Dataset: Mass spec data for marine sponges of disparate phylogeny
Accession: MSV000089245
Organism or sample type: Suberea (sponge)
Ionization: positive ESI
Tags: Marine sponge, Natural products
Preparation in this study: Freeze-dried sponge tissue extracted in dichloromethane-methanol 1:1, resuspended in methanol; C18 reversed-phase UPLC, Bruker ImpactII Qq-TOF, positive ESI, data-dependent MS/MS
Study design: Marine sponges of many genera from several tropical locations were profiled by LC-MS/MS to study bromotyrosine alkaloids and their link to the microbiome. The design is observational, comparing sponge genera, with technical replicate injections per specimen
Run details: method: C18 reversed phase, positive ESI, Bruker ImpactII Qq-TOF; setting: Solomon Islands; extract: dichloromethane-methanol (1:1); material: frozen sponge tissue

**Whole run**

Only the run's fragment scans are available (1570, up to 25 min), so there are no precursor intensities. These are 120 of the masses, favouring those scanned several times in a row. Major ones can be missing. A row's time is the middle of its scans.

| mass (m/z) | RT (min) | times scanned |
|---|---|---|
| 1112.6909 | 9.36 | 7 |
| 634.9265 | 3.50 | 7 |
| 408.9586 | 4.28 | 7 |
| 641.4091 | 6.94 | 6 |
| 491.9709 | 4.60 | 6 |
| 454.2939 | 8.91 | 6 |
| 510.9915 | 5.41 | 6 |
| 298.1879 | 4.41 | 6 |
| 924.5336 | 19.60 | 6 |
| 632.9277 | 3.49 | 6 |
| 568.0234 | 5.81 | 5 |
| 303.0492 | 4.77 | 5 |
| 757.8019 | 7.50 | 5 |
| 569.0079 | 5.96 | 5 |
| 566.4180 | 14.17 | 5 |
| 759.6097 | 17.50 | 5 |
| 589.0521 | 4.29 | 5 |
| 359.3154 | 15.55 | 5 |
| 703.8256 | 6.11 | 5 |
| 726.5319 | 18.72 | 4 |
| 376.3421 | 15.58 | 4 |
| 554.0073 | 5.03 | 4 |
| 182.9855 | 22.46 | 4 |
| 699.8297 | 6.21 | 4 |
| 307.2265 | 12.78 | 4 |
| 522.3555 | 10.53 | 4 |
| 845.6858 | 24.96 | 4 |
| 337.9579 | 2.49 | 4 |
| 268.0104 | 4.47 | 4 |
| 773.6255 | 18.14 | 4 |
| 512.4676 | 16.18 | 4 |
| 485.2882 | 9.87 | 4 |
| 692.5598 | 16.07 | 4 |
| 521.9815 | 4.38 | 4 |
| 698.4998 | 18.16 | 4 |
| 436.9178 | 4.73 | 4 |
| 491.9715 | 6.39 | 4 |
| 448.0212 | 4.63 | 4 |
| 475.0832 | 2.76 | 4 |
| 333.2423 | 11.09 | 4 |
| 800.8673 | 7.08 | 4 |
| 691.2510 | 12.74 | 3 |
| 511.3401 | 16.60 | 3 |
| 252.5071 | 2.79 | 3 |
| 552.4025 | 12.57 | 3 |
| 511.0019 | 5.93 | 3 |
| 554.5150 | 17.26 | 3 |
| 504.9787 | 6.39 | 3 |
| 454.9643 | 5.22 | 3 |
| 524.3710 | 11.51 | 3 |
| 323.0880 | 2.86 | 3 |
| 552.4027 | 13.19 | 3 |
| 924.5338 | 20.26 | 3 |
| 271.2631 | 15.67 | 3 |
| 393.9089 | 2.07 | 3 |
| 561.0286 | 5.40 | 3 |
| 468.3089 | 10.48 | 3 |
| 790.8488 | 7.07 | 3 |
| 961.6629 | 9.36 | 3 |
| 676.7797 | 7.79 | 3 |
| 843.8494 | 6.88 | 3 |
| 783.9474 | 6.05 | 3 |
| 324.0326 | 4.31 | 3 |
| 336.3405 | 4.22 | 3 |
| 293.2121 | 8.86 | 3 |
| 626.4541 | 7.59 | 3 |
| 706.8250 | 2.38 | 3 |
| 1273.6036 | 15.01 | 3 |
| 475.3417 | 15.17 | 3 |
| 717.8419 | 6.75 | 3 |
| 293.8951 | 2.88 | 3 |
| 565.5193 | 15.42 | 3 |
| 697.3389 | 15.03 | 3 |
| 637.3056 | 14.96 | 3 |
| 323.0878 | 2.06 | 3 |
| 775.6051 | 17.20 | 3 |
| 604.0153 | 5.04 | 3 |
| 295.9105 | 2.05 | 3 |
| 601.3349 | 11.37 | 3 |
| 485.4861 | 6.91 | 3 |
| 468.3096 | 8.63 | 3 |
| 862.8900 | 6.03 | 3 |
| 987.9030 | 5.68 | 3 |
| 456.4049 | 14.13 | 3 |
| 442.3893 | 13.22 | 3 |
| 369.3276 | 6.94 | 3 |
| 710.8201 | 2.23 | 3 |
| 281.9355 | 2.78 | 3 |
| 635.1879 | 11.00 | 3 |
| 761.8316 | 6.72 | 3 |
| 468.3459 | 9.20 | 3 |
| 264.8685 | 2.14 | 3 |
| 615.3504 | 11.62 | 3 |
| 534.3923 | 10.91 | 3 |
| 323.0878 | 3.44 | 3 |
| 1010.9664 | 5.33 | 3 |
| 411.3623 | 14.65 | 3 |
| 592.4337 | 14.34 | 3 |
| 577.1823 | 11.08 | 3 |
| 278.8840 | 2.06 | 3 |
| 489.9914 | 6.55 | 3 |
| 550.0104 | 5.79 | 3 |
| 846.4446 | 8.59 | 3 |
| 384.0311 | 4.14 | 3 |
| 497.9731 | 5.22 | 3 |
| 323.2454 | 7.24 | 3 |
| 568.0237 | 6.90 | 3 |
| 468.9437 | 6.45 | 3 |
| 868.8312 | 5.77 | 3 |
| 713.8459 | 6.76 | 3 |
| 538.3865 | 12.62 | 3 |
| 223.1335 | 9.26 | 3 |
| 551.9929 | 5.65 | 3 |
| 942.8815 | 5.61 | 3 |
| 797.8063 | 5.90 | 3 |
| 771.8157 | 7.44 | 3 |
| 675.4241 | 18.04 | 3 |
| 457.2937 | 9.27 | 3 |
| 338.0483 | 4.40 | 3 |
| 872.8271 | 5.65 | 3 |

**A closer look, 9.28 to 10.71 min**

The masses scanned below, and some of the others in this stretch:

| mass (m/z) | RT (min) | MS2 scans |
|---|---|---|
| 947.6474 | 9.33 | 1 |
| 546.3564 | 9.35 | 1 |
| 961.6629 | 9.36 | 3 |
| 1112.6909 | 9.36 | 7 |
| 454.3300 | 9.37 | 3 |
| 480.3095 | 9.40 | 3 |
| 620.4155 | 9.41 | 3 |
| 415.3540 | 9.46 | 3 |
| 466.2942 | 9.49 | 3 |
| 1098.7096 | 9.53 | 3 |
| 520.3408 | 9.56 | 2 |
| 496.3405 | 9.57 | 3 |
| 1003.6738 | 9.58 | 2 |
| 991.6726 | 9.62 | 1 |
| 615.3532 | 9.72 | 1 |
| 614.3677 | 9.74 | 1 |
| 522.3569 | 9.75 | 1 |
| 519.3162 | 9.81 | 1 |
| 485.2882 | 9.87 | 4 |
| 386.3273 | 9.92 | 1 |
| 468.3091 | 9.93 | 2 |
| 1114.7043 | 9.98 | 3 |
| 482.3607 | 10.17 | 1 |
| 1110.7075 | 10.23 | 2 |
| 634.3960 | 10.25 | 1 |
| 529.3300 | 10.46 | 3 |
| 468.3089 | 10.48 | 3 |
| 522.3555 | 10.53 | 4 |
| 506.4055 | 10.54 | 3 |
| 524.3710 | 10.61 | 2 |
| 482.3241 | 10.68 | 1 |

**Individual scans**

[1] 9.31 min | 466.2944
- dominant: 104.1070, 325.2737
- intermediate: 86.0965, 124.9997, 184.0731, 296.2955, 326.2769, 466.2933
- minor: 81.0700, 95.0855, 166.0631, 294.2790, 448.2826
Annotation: Ion formula C22H45NO7P+; adduct and structure open. (p = 1.00).
Assigned peaks:
- 81.0700 C6H9+
- 86.0965 C5H12N+
- 95.0855 C7H11+
- 104.1070 C5H14NO+
- 124.9997 C2H6O4P+
- 166.0631 C5H13NO3P+
- 184.0731 C5H15NO4P+
- 294.2790 C19H36NO+ loss of C3H9O6P
- 296.2955 C19H38NO+ loss of C3H7O6P
- 325.2737 C20H37O3+ loss of C2H8NO4P
- 448.2826 C22H43NO6P+ loss of H2O
- 466.2933 C22H45NO7P+ precursor

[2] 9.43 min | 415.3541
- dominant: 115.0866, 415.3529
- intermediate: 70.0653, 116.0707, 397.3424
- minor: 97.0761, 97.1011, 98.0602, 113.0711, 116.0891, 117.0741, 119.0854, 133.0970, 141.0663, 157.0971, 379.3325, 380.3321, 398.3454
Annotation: C23H47N2O4+; most likely C23H46N2O4 as [M+H]+. No structure assigned. (p = 0.98).
Assigned peaks:
- 70.0653 C4H8N+
- 97.0761 C5H9N2+
- 113.0711 C5H9N2O+
- 115.0866 C5H11N2O+
- 116.0707 C5H10NO2+
- 119.0854 C9H11+
- 133.0970 C5H13N2O2+
- 379.3325 C23H43N2O2+ loss of 2 H2O
- 397.3424 C23H45N2O3+ loss of H2O
- 415.3529 C23H47N2O4+ precursor
Ranked candidates for C23H46N2O4 [M+H]+:
- 3-hydroxyoctadecanoyl ornithine, CCCCCCCCCCCCCCCC(O)CC(=O)NC(CCCN)C(=O)O 0.19
- none of these 0.81

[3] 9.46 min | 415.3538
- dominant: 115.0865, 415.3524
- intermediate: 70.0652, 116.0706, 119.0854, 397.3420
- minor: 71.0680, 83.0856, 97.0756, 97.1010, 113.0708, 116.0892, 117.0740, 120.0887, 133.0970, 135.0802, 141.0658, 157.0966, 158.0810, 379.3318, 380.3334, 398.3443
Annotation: C23H47N2O4+; most likely C23H46N2O4 as [M+H]+. No structure assigned. (p = 0.98).
Assigned peaks:
- 70.0652 C4H8N+
- 97.0756 C5H9N2+
- 113.0708 C5H9N2O+
- 115.0865 C5H11N2O+
- 116.0706 C5H10NO2+
- 119.0854 C9H11+
- 133.0970 C5H13N2O2+
- 379.3318 C23H43N2O2+ loss of 2 H2O
- 397.3420 C23H45N2O3+ loss of H2O
- 415.3524 C23H47N2O4+ precursor
Ranked candidates for C23H46N2O4 [M+H]+:
- 3-hydroxyoctadecanoyl ornithine, CCCCCCCCCCCCCCCC(O)CC(=O)NC(CCCN)C(=O)O 0.19
- none of these 0.81

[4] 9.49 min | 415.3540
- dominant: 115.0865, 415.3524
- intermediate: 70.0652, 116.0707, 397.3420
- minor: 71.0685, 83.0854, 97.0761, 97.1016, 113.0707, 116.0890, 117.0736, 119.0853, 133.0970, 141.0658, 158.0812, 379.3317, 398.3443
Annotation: C23H47N2O4+; most likely C23H46N2O4 as [M+H]+. No structure assigned. (p = 0.98).
Assigned peaks:
- 70.0652 C4H8N+
- 97.0761 C5H9N2+
- 115.0865 C5H11N2O+
- 116.0707 C5H10NO2+
- 119.0853 C9H11+
- 133.0970 C5H13N2O2+
- 141.0658 C6H9N2O2+
- 379.3317 C23H43N2O2+ loss of 2 H2O
- 397.3420 C23H45N2O3+ loss of H2O
- 415.3524 C23H47N2O4+ precursor
Ranked candidates for C23H46N2O4 [M+H]+:
- 3-hydroxyoctadecanoyl ornithine, CCCCCCCCCCCCCCCC(O)CC(=O)NC(CCCN)C(=O)O 0.19
- none of these 0.81

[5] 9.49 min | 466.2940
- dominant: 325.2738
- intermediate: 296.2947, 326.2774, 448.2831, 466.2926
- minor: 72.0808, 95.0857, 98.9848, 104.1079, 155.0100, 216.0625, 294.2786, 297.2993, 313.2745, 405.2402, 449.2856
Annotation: Lipid: LPE 17:1 (C22H44NO7P, [M+H]+).
Assigned peaks:
- 72.0808 C4H10N+
- 95.0857 C7H11+
- 98.9848 H4O4P+
- 155.0100 C3H8O5P+
- 216.0625 C5H15NO6P+
- 294.2786 C19H36NO+ loss of C3H9O6P
- 296.2947 C19H38NO+ loss of C3H7O6P
- 313.2745 C19H37O3+ loss of C3H8NO4P
- 325.2738 C20H37O3+ loss of C2H8NO4P
- 405.2402 C20H38O6P+ loss of C2H7NO
- 448.2831 C22H43NO6P+ loss of H2O
- 466.2926 C22H45NO7P+ precursor

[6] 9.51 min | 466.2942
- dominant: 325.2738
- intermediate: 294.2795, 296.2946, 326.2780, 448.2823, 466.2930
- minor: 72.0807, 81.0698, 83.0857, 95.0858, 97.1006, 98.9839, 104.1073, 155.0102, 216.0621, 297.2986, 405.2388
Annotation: lysophosphatidylethanolamine; LPE 17:1; C22H44NO7P; [M+H]+.
Assigned peaks:
- 72.0807 C4H10N+
- 81.0698 C6H9+
- 83.0857 C6H11+
- 95.0858 C7H11+
- 97.1006 C7H13+
- 98.9839 H4O4P+
- 155.0102 C3H8O5P+
- 216.0621 C5H15NO6P+
- 294.2795 C19H36NO+ loss of C3H9O6P
- 296.2946 C19H38NO+ loss of C3H7O6P
- 325.2738 C20H37O3+ loss of C2H8NO4P
- 405.2388 C20H38O6P+ loss of C2H7NO
- 448.2823 C22H43NO6P+ loss of H2O
- 466.2930 C22H45NO7P+ precursor

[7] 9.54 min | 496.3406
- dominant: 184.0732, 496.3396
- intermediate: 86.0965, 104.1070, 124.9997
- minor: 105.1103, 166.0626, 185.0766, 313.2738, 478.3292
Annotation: Fragments are those of a lysophosphatidylcholine. Mass fits LPC 16:0, C24H50NO7P, as [M+H]+. Branching and the place of the chain on the backbone are not determined.
Assigned peaks:
- 86.0965 C5H12N+
- 104.1070 C5H14NO+
- 124.9997 C2H6O4P+
- 166.0626 C5H13NO3P+
- 184.0732 C5H15NO4P+
- 496.3396 C24H51NO7P+ precursor

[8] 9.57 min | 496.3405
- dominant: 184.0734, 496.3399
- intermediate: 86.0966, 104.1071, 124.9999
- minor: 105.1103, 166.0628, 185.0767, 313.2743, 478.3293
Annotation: Level 3: LPC 16:0 | C24H50NO7P | [M+H]+.
Assigned peaks:
- 86.0966 C5H12N+
- 104.1071 C5H14NO+
- 124.9999 C2H6O4P+
- 166.0628 C5H13NO3P+
- 184.0734 C5H15NO4P+
- 496.3399 C24H51NO7P+ precursor

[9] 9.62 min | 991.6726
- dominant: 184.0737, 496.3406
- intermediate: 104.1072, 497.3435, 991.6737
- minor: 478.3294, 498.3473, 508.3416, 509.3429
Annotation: Elutes with scan 7, and the two masses fit one molecule, C24H50NO7P, as [M+H]+ there and [2M+H]+ here. The ion is then C48H101N2O14P2+.
Assigned peaks:
- 104.1072 C5H14NO+
- 184.0737 C5H15NO4P+
- 991.6737 C48H101N2O14P2+ precursor

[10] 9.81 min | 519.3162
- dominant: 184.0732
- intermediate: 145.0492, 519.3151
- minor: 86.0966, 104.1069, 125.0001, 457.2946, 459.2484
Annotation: Low-mass fragments fit 104.1069 C5H14NO+, 86.0966 C5H12N+. No confident formula. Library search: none.

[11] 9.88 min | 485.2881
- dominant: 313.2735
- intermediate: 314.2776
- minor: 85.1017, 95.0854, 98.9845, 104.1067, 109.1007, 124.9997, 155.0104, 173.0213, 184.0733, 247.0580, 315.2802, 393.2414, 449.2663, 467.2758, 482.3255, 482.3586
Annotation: [M+H]+ of C22H45O9P. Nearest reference: LPG 16:0; the fit is partial.
Assigned peaks:
- 109.1007 C8H13+
- 155.0104 C3H8O5P+
- 173.0213 C3H10O6P+
- 247.0580 C6H16O8P+
- 313.2735 C19H37O3+ loss of C3H9O6P
- 393.2414 C19H38O6P+ loss of C3H8O3
- 449.2663 C22H42O7P+ loss of 2 H2O

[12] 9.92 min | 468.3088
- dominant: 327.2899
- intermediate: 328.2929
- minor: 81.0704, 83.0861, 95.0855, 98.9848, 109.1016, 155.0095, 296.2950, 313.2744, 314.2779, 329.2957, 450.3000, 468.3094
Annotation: lysophosphatidylethanolamine; LPE 17:0; C22H46NO7P; [M+H]+.
Assigned peaks:
- 109.1016 C8H13+
- 296.2950 C19H38NO+ loss of C3H9O6P
- 313.2744 C19H37O3+ loss of C3H10NO4P
- 327.2899 C20H39O3+ loss of C2H8NO4P
- 468.3094 C22H47NO7P+ precursor

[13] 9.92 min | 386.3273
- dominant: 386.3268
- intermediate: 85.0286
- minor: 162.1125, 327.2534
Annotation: Ion formula C22H44NO4+; adduct and structure open. (p = 0.94). Likely class: Fatty Acyls.
Assigned peaks:
- 85.0286 C4H5O2+
- 162.1125 C7H16NO3+
- 327.2534 C19H35O4+ loss of C3H9N
- 386.3268 C22H44NO4+ precursor

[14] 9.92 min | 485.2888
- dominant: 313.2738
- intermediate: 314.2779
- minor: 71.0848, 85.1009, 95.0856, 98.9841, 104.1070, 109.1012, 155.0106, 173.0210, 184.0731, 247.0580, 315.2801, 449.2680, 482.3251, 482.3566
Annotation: Lipid LPG 16:0 (C22H45O9P, [M+H]+), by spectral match.
Assigned peaks:
- 109.1012 C8H13+
- 155.0106 C3H8O5P+
- 173.0210 C3H10O6P+
- 247.0580 C6H16O8P+
- 313.2738 C19H37O3+ loss of C3H9O6P
- 449.2680 C22H42O7P+ loss of 2 H2O

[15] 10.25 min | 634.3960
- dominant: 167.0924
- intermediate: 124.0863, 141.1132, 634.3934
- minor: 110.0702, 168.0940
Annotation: Low-mass fragments fit 141.1132 C6H13N4+, 124.0863 C6H10N3+. No confident formula. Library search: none.

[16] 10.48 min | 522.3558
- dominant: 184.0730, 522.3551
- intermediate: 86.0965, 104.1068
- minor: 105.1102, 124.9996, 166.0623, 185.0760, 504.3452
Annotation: Fragments are those of a lysophosphatidylcholine. Mass fits LPC 18:1, C26H52NO7P, as [M+H]+.
Assigned peaks:
- 86.0965 C5H12N+
- 104.1068 C5H14NO+
- 124.9996 C2H6O4P+
- 184.0730 C5H15NO4P+
- 522.3551 C26H53NO7P+ precursor

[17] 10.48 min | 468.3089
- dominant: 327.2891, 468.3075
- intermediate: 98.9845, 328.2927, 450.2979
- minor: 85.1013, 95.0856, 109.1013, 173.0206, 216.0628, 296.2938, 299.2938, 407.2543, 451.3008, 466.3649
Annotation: lysophosphatidylethanolamine; LPE 17:0; C22H46NO7P; [M+H]+.
Assigned peaks:
- 95.0856 C7H11+
- 98.9845 H4O4P+
- 173.0206 C3H10O6P+
- 216.0628 C5H15NO6P+
- 296.2938 C19H38NO+ loss of C3H9O6P
- 299.2938 C19H39O2+ loss of C3H8NO5P
- 327.2891 C20H39O3+ loss of C2H8NO4P
- 407.2543 C20H40O6P+ loss of C2H7NO
- 450.2979 C22H45NO6P+ loss of H2O
- 468.3075 C22H47NO7P+ precursor

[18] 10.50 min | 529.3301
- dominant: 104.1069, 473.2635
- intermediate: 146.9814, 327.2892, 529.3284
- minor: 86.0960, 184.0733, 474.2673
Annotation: Low-mass fragments fit 104.1069 C5H14NO+, 86.0960 C5H12N+. No confident formula. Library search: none.

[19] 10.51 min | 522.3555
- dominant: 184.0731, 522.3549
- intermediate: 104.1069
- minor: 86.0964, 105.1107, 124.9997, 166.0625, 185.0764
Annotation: LPC 18:1, C26H52NO7P, [M+H]+; lysophosphatidylcholine by its class-specific fragments.
Assigned peaks:
- 86.0964 C5H12N+
- 104.1069 C5H14NO+
- 124.9997 C2H6O4P+
- 184.0731 C5H15NO4P+
- 522.3549 C26H53NO7P+ precursor

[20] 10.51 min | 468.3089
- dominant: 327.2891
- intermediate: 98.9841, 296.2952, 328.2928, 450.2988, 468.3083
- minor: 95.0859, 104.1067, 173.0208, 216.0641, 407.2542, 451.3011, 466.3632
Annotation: lysophosphatidylethanolamine; LPE 17:0; C22H46NO7P; [M+H]+.
Assigned peaks:
- 95.0859 C7H11+
- 98.9841 H4O4P+
- 173.0208 C3H10O6P+
- 296.2952 C19H38NO+ loss of C3H9O6P
- 327.2891 C20H39O3+ loss of C2H8NO4P
- 407.2542 C20H40O6P+ loss of C2H7NO
- 450.2988 C22H45NO6P+ loss of H2O
- 468.3083 C22H47NO7P+ precursor

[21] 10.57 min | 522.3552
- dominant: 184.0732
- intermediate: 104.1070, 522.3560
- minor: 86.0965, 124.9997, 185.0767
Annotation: Lipid: LPC 18:1 (C26H52NO7P, [M+H]+). Double-bond position and branching are not determined.
Assigned peaks:
- 86.0965 C5H12N+
- 104.1070 C5H14NO+
- 124.9997 C2H6O4P+
- 184.0732 C5H15NO4P+
- 522.3560 C26H53NO7P+ precursor

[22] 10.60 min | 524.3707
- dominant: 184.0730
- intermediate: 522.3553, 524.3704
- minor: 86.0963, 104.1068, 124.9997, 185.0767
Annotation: [M+H]+ of LPC 18:0, C26H54NO7P (rule-based lipid annotation). Branching and the place of the chain on the backbone are not determined.
Assigned peaks:
- 86.0963 C5H12N+
- 104.1068 C5H14NO+
- 124.9997 C2H6O4P+
- 184.0730 C5H15NO4P+
- 524.3704 C26H55NO7P+ precursor

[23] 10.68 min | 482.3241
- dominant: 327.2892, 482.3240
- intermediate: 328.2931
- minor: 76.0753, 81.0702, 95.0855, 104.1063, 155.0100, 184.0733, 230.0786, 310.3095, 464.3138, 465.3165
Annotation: C23H49NO7P+; most likely C23H48NO7P as [M+H]+. No structure assigned. (p = 0.95).
Assigned peaks:
- 76.0753 C3H10NO+
- 81.0702 C6H9+
- 95.0855 C7H11+
- 104.1063 C5H14NO+
- 155.0100 C3H8O5P+
- 184.0733 C5H15NO4P+
- 230.0786 C6H17NO6P+
- 310.3095 C20H40NO+ loss of C3H9O6P
- 327.2892 C20H39O3+ loss of C3H10NO4P
- 464.3138 C23H47NO6P+ loss of H2O
- 482.3240 C23H49NO7P+ precursor
Ranked candidates for C23H48NO7P [M+H]+:
- CCCCCCCCCCCCCCCCC(=O)OCC(O)COP(=O)(O)OCCNC (in silico) 0.17
- none of these 0.83

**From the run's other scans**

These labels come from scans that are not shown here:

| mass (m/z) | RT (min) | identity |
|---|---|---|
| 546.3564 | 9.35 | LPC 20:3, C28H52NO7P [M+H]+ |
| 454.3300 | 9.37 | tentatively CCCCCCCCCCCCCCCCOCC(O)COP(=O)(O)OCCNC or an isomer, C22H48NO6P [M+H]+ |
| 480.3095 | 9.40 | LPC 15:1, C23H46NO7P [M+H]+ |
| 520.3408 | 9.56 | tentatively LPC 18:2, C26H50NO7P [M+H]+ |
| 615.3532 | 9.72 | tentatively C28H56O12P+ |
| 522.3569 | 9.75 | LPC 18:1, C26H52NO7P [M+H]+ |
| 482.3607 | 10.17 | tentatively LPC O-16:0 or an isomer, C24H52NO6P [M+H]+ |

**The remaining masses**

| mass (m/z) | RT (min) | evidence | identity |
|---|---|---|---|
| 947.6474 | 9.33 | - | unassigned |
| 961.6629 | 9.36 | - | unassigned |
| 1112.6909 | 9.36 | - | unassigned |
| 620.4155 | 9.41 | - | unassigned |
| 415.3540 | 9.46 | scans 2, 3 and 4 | probably C23H46N2O4 [M+H]+ |
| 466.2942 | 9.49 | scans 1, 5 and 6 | LPE 17:1, C22H44NO7P [M+H]+ |
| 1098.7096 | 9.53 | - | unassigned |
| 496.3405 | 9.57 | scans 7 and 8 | LPC 16:0, C24H50NO7P [M+H]+ |
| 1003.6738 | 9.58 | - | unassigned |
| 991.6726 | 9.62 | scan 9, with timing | probably [2M+H]+ of the molecule that gives 496.3405 (LPC 16:0) |
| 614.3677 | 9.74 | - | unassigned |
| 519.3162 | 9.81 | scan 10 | unassigned |
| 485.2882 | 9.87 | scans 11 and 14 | putatively LPG 16:0, C22H45O9P [M+H]+ |
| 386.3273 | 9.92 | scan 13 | C22H44NO4+ |
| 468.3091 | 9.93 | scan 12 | LPE 17:0, C22H46NO7P [M+H]+ |
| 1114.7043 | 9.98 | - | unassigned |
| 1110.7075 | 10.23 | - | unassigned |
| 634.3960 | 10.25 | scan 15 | unassigned |
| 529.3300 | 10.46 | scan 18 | unassigned |
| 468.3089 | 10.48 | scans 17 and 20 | LPE 17:0, C22H46NO7P [M+H]+ |
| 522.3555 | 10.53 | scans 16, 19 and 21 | LPC 18:1, C26H52NO7P [M+H]+ |
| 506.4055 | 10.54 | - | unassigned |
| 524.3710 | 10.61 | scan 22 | LPC 18:0, C26H54NO7P [M+H]+ |
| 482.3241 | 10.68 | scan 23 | probably C23H48NO7P [M+H]+ |

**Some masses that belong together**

- At 9.57 min, 2 masses probably come from one molecule, LPC 16:0 (C24H50NO7P): 496.3405 [M+H]+ and 991.6726 [2M+H]+.